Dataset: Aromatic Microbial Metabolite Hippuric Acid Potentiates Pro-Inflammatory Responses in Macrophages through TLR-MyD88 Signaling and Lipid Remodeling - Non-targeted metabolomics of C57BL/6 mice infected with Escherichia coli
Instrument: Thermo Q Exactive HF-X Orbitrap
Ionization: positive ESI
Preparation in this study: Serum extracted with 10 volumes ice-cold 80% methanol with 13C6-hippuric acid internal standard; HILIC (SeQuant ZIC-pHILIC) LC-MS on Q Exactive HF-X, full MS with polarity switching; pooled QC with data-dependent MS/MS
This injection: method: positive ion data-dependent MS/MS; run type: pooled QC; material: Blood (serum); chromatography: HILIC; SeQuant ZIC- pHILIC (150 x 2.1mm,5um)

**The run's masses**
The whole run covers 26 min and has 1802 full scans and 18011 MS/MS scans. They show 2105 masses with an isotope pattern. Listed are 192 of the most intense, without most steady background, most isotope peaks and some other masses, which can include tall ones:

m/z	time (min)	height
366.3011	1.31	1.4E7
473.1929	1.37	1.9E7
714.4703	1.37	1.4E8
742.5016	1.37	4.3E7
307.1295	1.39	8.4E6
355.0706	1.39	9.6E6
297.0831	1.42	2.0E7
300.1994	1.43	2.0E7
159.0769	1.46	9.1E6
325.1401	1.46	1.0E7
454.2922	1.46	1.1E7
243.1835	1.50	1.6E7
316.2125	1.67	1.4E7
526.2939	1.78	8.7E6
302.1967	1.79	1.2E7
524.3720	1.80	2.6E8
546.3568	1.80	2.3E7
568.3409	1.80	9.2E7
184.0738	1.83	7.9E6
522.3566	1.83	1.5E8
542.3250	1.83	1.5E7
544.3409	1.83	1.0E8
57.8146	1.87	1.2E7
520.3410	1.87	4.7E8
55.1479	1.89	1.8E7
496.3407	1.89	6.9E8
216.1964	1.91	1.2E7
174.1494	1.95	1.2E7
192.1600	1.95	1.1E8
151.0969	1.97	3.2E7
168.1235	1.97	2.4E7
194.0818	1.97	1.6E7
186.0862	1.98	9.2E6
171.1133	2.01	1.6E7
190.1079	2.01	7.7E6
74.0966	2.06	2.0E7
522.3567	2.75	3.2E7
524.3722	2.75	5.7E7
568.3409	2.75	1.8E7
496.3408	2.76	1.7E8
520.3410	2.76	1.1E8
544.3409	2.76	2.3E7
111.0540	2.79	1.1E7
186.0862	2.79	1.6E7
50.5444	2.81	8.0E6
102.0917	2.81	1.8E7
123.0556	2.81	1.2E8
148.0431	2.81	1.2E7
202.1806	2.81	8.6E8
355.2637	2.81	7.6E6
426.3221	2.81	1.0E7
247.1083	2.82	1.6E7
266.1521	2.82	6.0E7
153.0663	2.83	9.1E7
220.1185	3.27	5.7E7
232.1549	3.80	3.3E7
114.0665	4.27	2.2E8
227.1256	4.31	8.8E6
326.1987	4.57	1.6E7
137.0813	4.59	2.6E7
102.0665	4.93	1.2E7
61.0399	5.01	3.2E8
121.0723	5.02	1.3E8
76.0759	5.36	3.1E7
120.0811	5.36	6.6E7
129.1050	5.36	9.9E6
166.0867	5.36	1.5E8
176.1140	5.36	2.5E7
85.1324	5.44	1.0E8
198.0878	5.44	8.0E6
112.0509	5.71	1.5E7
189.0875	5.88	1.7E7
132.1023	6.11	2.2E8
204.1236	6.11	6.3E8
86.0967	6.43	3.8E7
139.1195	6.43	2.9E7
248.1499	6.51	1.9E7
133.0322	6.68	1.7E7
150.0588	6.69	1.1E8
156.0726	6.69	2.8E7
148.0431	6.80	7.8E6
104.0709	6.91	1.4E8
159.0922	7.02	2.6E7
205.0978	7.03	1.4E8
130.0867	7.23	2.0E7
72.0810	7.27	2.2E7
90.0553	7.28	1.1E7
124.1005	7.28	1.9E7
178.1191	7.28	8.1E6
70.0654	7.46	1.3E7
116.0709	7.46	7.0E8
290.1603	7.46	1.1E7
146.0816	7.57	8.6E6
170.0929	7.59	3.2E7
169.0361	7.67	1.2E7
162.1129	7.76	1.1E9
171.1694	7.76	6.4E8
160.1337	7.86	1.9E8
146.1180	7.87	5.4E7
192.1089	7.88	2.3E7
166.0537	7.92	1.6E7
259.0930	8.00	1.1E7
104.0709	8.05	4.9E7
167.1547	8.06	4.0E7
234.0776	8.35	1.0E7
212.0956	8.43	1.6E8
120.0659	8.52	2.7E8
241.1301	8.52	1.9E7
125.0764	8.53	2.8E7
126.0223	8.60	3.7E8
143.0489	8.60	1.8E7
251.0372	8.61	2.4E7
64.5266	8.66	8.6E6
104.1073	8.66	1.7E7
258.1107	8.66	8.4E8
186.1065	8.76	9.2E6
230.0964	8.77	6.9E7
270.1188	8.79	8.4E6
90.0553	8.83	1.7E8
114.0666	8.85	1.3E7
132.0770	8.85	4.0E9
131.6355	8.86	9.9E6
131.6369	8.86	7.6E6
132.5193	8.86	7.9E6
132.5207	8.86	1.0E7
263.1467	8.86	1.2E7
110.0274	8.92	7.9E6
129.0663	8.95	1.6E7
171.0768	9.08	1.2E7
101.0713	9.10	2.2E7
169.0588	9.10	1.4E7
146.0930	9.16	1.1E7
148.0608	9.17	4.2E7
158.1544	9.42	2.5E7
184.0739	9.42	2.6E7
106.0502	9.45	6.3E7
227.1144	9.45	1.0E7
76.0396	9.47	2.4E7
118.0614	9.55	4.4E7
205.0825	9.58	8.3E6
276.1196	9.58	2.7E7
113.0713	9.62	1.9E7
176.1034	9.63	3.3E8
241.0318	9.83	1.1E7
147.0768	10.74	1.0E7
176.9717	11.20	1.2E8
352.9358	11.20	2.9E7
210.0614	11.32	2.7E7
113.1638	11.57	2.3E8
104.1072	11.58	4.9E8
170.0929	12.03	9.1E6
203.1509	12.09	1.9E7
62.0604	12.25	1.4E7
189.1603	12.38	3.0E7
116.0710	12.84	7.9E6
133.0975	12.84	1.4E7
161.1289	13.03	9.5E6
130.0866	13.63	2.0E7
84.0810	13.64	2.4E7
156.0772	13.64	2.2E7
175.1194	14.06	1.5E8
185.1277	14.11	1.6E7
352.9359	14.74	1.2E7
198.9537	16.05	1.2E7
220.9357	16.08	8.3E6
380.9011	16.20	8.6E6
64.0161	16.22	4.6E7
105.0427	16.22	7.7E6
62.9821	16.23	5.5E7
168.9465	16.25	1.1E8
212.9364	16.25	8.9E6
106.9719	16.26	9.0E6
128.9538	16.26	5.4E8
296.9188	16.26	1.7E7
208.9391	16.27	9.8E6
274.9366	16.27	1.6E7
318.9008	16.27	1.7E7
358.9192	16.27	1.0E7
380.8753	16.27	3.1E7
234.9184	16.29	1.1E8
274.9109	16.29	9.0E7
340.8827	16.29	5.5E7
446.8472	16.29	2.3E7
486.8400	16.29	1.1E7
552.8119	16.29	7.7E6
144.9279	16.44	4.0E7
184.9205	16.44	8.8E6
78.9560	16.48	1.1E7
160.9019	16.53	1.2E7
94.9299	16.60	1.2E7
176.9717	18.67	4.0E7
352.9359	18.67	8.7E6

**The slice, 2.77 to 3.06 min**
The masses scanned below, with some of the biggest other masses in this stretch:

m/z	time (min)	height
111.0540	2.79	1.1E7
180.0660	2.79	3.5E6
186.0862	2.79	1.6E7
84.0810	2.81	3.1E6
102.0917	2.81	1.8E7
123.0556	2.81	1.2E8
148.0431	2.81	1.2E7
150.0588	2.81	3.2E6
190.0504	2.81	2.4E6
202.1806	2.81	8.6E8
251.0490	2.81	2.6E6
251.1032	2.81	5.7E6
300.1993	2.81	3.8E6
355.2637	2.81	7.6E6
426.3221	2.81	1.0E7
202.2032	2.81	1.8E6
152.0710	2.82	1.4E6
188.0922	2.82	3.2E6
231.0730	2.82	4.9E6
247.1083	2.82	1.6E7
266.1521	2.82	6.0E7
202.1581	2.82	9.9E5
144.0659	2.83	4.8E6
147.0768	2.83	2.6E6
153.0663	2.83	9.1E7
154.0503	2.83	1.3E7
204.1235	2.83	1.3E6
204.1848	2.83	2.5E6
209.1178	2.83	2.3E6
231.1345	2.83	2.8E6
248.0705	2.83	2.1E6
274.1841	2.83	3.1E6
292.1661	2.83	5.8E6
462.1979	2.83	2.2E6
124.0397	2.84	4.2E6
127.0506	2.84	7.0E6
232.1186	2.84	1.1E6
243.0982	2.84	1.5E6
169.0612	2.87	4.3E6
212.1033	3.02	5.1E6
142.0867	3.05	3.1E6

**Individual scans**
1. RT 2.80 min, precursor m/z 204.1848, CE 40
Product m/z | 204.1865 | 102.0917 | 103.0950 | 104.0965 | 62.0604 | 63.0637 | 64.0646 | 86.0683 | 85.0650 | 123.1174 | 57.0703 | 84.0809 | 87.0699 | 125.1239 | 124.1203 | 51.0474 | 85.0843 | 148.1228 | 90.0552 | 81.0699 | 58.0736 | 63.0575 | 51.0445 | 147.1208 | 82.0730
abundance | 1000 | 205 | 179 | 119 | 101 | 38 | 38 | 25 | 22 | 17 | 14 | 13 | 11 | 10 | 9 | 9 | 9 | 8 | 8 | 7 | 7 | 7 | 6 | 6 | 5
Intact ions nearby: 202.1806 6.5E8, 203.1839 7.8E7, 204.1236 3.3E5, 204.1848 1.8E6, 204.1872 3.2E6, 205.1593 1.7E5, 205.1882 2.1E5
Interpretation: No formula scored well. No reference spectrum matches.

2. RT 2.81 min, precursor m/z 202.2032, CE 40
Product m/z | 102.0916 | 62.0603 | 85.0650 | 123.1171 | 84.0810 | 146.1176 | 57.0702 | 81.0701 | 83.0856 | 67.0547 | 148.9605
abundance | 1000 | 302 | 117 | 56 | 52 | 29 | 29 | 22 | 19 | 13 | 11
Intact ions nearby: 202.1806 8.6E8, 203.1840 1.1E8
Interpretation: No formula scored well. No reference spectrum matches. The spectrum may be mixed.

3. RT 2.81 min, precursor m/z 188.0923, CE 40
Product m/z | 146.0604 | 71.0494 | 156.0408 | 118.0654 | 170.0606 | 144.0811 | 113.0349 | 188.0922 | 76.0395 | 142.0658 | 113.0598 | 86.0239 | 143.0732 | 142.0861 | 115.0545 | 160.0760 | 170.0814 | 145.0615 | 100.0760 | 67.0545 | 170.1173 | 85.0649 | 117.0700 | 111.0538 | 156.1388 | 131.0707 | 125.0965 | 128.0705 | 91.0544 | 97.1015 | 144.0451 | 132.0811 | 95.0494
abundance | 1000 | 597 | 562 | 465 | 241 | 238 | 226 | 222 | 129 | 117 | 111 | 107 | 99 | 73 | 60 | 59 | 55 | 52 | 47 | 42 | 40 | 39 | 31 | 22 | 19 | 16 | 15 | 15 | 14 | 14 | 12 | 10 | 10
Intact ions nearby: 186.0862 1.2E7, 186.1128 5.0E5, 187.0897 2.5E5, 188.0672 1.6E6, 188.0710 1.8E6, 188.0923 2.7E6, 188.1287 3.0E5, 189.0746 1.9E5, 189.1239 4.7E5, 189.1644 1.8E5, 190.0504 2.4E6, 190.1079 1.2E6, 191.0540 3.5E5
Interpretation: Ion formula probably C8H14NO4+. The spectrum may be mixed.

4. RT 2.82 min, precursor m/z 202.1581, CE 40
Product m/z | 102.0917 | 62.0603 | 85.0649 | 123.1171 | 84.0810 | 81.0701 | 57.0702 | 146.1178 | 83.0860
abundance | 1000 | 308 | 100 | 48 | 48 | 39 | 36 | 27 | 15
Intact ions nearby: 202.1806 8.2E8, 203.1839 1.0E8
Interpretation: No formula scored well. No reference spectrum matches. The spectrum may be mixed.

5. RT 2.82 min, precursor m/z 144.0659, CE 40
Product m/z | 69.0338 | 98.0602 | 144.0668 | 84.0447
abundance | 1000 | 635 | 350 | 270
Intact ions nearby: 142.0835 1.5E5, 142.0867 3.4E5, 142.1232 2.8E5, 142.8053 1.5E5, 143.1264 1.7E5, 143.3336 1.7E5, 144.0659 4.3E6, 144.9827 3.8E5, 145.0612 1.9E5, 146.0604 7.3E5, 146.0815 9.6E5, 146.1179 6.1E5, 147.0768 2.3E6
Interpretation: Ion C6H10NO3+, likely [M+H]+ of C6H9NO3; structure open. Estimated probability 0.79.
Peak formulas, by exact mass: 144.0668: C6H10NO3+ precursor; 98.0602: C5H8NO+ (CH2O2 lost); 84.0447: C4H6NO+ (C2H4O2 lost); 69.0338: C4H5O+ (C2H5NO2 lost)
Chance of each structure for C6H9NO3 [M+H]+: 0.06 2-Butenoylglycine, CC=CC(=O)NCC(=O)O; 0.04 O=C1CCNC(C(=O)O)C1; 0.90 something else

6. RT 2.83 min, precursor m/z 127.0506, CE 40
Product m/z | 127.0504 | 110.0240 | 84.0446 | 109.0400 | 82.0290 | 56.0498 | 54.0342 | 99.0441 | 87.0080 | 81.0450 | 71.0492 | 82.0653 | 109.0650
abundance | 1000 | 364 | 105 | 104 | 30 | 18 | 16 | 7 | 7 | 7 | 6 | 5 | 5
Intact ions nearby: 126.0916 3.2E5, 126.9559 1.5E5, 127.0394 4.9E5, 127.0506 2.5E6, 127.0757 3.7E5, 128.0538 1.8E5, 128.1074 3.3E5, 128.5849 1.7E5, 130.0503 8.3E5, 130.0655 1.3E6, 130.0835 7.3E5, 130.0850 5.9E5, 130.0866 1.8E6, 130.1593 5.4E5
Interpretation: [M+H]+, C5H6N2O2, Cc1cnc(O)nc1O, Thymine [level 2].
Peak formulas, by exact mass: 127.0504: C5H7N2O2+ precursor; 110.0240: C5H4NO2+ (NH3 lost); 109.0400: C5H5N2O+ (H2O lost); 84.0446: C4H6NO+ (HNCO lost); 82.0290: C4H4NO+ (CH3NO lost); 81.0450: C4H5N2+ (CH2O2 lost); 56.0498: C3H6N+ (C2HNO2 lost); 54.0342: C3H4N+ (C2H3NO2 lost)

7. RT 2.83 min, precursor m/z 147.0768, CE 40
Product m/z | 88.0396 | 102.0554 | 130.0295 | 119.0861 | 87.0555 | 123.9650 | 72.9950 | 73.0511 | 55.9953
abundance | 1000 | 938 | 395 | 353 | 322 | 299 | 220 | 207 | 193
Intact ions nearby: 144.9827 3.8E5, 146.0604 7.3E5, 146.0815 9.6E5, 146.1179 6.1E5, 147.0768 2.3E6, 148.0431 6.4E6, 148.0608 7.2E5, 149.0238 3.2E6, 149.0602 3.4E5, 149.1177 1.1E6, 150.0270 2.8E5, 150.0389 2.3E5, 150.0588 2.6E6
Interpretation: Ion C5H11N2O3+, likely [M+H]+ of C5H10N2O3; structure open. Estimated probability 0.93.
Peak formulas, by exact mass: 102.0554: C4H8NO2+ (CH3NO lost); 88.0396: C3H6NO2+ (C2H5NO lost); 87.0555: C3H7N2O+ (C2H4O2 lost)

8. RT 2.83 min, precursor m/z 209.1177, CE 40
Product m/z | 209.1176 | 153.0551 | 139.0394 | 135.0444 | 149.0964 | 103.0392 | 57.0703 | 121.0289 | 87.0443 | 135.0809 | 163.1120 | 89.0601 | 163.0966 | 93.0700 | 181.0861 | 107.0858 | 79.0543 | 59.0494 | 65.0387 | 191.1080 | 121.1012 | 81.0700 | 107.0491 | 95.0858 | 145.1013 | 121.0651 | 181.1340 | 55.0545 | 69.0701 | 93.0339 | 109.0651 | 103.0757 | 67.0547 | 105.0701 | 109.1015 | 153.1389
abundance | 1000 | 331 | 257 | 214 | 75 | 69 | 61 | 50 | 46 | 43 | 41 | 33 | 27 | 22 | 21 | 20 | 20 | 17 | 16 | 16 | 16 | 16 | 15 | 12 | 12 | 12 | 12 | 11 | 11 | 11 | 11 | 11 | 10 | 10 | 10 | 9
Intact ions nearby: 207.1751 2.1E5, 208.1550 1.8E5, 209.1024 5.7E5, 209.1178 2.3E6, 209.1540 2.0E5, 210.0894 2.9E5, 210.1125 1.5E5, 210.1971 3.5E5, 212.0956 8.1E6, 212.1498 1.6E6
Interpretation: Composition C12H17O3+; not identified further. Estimated probability 1.00.
Peak formulas, by exact mass: 209.1176: C12H17O3+ precursor; 191.1080: C12H15O2+ (H2O lost); 181.0861: C10H13O3+ (C2H4 lost); 163.1120: C11H15O+ (CH2O2 lost); 153.0551: C8H9O3+ (C4H8 lost); 149.0964: C10H13O+ (C2H4O2 lost); 139.0394: C7H7O3+ (C5H10 lost); 135.0809: C9H11O+ (C3H6O2 lost); 135.0444: C8H7O2+ (C4H10O lost); 121.1012: C9H13+ (C3H4O3 lost); 121.0289: C7H5O2+ (C5H12O lost); 107.0858: C8H11+; 107.0491: C7H7O+; 103.0392: C4H7O3+; 93.0700: C7H9+; 87.0443: C4H7O2+; 81.0700: C6H9+; 79.0543: C6H7+; 65.0387: C5H5+; 59.0494: C3H7O+; 57.0703: C4H9+

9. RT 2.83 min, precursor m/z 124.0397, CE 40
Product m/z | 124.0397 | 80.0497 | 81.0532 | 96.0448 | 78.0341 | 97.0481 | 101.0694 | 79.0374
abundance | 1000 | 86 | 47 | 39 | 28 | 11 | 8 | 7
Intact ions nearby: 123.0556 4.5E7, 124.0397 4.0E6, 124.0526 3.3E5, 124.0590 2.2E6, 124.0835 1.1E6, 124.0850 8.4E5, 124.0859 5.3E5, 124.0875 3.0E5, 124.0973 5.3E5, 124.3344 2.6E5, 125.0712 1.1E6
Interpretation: [M+H]+ of C6H5NO2, probably nicotinic acid, O=C(O)c1cccnc1. Estimated probability 0.87. The spectrum may be mixed.
Peak formulas, by exact mass: 124.0397: C6H6NO2+ precursor; 96.0448: C5H6NO+ (CO lost); 80.0497: C5H6N+ (CO2 lost); 78.0341: C5H4N+ (CH2O2 lost)
Chance of each structure for C6H5NO2 [M+H]+: 0.87 nicotinic acid, O=C(O)c1cccnc1; 0.13 something else

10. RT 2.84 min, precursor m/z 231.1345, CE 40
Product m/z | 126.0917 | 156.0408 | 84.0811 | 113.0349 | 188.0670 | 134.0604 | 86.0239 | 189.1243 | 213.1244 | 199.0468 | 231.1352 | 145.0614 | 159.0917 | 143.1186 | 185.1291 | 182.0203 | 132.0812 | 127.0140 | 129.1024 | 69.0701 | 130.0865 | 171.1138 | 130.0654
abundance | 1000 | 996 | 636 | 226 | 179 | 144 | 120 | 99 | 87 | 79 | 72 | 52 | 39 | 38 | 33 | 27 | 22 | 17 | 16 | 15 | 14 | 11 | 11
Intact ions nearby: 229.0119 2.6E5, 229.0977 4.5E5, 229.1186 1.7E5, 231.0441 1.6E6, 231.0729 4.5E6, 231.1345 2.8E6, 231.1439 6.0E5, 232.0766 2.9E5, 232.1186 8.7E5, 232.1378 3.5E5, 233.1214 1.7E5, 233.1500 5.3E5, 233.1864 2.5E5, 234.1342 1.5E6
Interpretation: Ion formula probably C10H19N2O4+. The call may need more than this one scan. Estimated probability 0.81. The spectrum may be mixed.
Peak formulas, by exact mass: 231.1352: C10H19N2O4+ precursor; 213.1244: C10H17N2O3+ (H2O lost); 189.1243: C8H17N2O3+ (C2H2O lost); 145.0614: C5H9N2O3+ (C5H10O lost); 134.0604: C8H8NO+; 126.0917: C7H12NO+; 113.0349: C4H5N2O2+; 86.0239: C3H4NO2+; 84.0811: C5H10N+
Chance of each structure for C10H18N2O4 [M+H]+: 0.54 N,N'-Diacetyl-lysine, CC(=O)NCCCCC(NC(C)=O)C(=O)O; 0.46 something else

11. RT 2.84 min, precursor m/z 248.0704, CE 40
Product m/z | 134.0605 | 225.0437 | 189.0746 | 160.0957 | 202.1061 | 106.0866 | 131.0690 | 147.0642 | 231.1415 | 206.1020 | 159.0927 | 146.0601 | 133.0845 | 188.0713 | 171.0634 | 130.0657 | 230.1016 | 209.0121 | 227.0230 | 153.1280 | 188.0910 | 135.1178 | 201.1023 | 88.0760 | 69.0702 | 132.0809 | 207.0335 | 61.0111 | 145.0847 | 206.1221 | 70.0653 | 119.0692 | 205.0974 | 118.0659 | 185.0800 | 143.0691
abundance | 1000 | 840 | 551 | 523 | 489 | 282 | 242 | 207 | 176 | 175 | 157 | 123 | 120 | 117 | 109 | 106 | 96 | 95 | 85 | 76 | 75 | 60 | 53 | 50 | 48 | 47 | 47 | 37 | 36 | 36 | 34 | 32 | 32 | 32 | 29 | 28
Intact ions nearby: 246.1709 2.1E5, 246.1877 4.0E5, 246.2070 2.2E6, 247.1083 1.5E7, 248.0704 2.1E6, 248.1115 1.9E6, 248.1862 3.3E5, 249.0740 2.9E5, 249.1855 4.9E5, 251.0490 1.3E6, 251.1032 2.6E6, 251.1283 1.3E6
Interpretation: Low-mass fragments fit 130.0657 C9H8N+, 106.0866 C4H12NO2+, 88.0760 C4H10NO+. No formula scored well. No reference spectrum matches. The spectrum may be mixed.

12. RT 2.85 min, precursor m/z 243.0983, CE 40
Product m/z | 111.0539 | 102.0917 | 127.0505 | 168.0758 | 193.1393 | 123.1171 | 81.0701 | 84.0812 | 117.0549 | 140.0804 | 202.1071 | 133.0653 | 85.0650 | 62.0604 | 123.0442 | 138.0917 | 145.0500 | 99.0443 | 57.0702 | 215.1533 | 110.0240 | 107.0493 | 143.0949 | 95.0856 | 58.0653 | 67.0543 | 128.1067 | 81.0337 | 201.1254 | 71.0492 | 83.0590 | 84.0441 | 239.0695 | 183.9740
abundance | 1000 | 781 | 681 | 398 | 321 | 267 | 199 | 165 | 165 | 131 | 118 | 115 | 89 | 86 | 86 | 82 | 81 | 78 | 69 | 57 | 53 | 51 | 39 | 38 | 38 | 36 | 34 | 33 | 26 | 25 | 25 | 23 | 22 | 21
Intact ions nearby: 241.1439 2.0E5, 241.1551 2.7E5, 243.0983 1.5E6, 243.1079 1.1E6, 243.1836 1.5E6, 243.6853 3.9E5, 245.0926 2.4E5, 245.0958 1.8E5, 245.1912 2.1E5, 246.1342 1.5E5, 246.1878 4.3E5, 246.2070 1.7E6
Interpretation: Low-mass fragments fit 145.0500 C6H9O4+, 138.0917 C8H12NO+, 127.0505 C5H7N2O2+, 123.1171 C9H15+, 123.0442 C7H7O2+, 117.0549 C5H9O3+, 110.0240 C5H4NO2+, 107.0493 C7H7O+, 102.0917 C5H12NO+, 99.0443 C5H7O2+, 85.0650 C5H9O+, 84.0812 C5H10N+, 81.0701 C6H9+, 62.0604 C2H8NO+, 57.0702 C4H9+. Often a marker: 84.0812 (lysine or pipecolate immonium); isomers are possible. No formula scored well. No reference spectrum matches. The spectrum may be mixed.

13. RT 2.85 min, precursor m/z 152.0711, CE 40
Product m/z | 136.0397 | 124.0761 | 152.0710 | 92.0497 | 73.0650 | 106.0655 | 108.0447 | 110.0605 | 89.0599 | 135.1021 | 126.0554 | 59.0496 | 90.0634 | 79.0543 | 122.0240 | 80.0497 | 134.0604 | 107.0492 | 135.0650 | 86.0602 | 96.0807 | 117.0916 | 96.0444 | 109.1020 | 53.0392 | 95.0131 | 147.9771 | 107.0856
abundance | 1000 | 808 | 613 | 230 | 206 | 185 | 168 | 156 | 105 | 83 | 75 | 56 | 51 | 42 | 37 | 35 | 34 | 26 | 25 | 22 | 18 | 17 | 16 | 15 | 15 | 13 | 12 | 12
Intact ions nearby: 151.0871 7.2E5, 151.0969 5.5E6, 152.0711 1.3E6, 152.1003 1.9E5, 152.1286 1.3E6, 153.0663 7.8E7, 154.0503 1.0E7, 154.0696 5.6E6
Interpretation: Ion C8H10NO2+, likely [M+H]+ of C8H9NO2; structure open. Estimated probability 0.74. The spectrum may be mixed.
Peak formulas, by exact mass: 152.0710: C8H10NO2+ precursor; 136.0397: C7H6NO2+ (CH4 lost); 126.0554: C6H8NO2+ (C2H2 lost); 124.0761: C7H10NO+ (CO lost); 110.0605: C6H8NO+ (C2H2O lost); 108.0447: C6H6NO+ (C2H4O lost); 106.0655: C7H8N+ (CH2O2 lost); 92.0497: C6H6N+ (C2H4O2 lost); 79.0543: C6H7+ (C2H3NO2 lost); 59.0496: C3H7O+ (C5H3NO lost)

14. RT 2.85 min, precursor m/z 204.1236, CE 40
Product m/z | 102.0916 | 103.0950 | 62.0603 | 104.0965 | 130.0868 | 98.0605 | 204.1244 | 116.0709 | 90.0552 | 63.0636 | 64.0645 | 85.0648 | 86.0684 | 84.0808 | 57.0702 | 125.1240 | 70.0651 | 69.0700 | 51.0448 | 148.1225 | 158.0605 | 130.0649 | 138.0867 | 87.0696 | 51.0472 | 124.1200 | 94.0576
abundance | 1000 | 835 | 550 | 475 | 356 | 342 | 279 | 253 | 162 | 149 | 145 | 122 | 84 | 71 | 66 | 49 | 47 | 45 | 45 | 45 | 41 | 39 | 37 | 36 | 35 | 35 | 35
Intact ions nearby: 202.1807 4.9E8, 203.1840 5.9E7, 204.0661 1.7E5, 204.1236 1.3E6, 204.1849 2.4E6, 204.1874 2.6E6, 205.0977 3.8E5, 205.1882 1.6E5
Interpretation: Ion formula probably C9H18NO4+. Estimated probability 0.73. The spectrum may be mixed.
Peak formulas, by exact mass: 204.1244: C9H18NO4+ precursor; 130.0868: C6H12NO2+ (C3H6O2 lost); 116.0709: C5H10NO2+ (C4H8O2 lost); 102.0916: C5H12NO+; 98.0605: C5H8NO+; 90.0552: C3H8NO2+; 85.0648: C5H9O+; 84.0808: C5H10N+; 70.0651: C4H8N+; 69.0700: C5H9+; 62.0603: C2H8NO+; 57.0702: C4H9+

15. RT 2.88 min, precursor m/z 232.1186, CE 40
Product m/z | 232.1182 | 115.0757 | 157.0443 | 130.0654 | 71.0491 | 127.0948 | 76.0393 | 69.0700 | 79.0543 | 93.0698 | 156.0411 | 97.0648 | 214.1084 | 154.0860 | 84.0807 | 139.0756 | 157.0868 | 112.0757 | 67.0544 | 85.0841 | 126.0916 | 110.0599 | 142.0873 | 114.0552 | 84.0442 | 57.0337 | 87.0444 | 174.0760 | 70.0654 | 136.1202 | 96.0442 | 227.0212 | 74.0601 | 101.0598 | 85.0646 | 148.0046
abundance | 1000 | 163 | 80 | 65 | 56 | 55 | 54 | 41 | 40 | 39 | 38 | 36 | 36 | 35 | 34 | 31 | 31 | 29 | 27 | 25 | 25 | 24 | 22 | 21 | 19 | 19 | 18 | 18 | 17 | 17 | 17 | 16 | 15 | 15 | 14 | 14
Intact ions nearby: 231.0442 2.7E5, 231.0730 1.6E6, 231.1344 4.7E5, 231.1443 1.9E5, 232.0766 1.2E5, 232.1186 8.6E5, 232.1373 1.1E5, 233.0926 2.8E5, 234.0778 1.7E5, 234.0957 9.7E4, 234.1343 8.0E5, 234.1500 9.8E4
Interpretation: Ion formula probably C10H18NO5+. Estimated probability 0.83.
Peak formulas, by exact mass: 232.1182: C10H18NO5+ precursor; 214.1084: C10H16NO4+ (H2O lost); 174.0760: C7H12NO4+ (C3H6O lost); 157.0868: C8H13O3+ (C2H5NO2 lost); 154.0860: C8H12NO2+ (C2H6O3 lost); 142.0873: C7H12NO2+ (C3H6O3 lost); 139.0756: C8H11O2+ (C2H7NO3 lost); 130.0654: C9H8N+; 126.0916: C7H12NO+; 115.0757: C6H11O2+; 114.0552: C5H8NO2+; 112.0757: C6H10NO+; 110.0599: C6H8NO+; 101.0598: C5H9O2+; 97.0648: C6H9O+; 96.0442: C5H6NO+; 93.0698: C7H9+; 87.0444: C4H7O2+; 85.0646: C5H9O+; 84.0807: C5H10N+; 84.0442: C4H6NO+; 79.0543: C6H7+; 76.0393: C2H6NO2+; 74.0601: C3H8NO+; 71.0491: C4H7O+; 70.0654: C4H8N+; 69.0700: C5H9+; 67.0544: C5H7+; 57.0337: C3H5O+

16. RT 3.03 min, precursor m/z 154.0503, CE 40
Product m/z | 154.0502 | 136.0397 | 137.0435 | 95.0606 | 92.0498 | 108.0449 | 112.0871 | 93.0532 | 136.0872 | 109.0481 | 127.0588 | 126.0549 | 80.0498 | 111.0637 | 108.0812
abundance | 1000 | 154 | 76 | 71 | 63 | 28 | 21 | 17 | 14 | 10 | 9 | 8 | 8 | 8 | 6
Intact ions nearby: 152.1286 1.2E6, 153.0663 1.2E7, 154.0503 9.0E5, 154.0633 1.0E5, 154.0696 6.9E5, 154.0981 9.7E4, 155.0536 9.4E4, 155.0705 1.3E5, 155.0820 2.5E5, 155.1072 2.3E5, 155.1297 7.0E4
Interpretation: Ion C7H8NO3+, likely [M+H]+ of C7H7NO3; structure open. Estimated probability 0.94.
Peak formulas, by exact mass: 154.0502: C7H8NO3+ precursor; 136.0397: C7H6NO2+ (H2O lost); 126.0549: C6H8NO2+ (CO lost); 108.0449: C6H6NO+ (CH2O2 lost); 92.0498: C6H6N+ (CH2O3 lost); 80.0498: C5H6N+ (C2H2O3 lost)
Chance of each structure for C7H7NO3 [M+H]+: 0.36 5-Aminosalicylic acid, Nc1ccc(O)c(C(=O)O)c1; 0.64 something else

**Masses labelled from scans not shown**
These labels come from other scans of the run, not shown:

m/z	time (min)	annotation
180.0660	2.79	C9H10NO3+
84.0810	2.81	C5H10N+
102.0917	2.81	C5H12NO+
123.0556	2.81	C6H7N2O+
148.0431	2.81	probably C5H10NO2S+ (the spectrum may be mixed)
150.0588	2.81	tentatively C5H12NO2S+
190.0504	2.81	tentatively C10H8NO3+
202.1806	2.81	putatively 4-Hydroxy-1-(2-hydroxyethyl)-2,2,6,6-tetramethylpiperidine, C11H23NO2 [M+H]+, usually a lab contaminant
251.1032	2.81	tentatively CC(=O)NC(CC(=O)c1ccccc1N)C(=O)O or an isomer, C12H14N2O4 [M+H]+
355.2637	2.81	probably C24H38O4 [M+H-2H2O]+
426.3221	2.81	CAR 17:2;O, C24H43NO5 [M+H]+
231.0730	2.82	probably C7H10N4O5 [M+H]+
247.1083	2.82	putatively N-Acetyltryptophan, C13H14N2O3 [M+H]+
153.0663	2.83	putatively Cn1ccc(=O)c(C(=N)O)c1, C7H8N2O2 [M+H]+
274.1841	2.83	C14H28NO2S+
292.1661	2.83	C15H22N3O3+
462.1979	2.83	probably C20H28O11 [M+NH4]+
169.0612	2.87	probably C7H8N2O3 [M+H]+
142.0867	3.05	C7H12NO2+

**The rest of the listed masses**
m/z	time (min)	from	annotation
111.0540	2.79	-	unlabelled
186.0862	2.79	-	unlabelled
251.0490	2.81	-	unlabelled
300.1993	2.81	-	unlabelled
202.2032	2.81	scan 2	unlabelled
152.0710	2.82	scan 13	probably C8H9NO2 [M+H]+ (the spectrum may be mixed)
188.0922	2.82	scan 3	tentatively C8H14NO4+ (the spectrum may be mixed)
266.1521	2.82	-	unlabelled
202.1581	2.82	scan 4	unlabelled
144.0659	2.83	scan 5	probably C6H9NO3 [M+H]+
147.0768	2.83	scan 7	probably C5H10N2O3 [M+H]+
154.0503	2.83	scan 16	probably C7H7NO3 [M+H]+
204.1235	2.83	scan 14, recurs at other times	tentatively C9H18NO4+ (the spectrum may be mixed) (perhaps background, or a peak's tail)
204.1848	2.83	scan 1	unlabelled
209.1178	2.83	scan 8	C12H17O3+
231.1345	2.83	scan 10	tentatively C10H19N2O4+ (the spectrum may be mixed)
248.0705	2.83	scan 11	unlabelled
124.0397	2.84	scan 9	likely nicotinic acid, C6H5NO2 [M+H]+ (the spectrum may be mixed)
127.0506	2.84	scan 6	putatively Thymine, C5H6N2O2 [M+H]+
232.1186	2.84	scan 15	tentatively C10H18NO5+
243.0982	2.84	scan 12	unlabelled
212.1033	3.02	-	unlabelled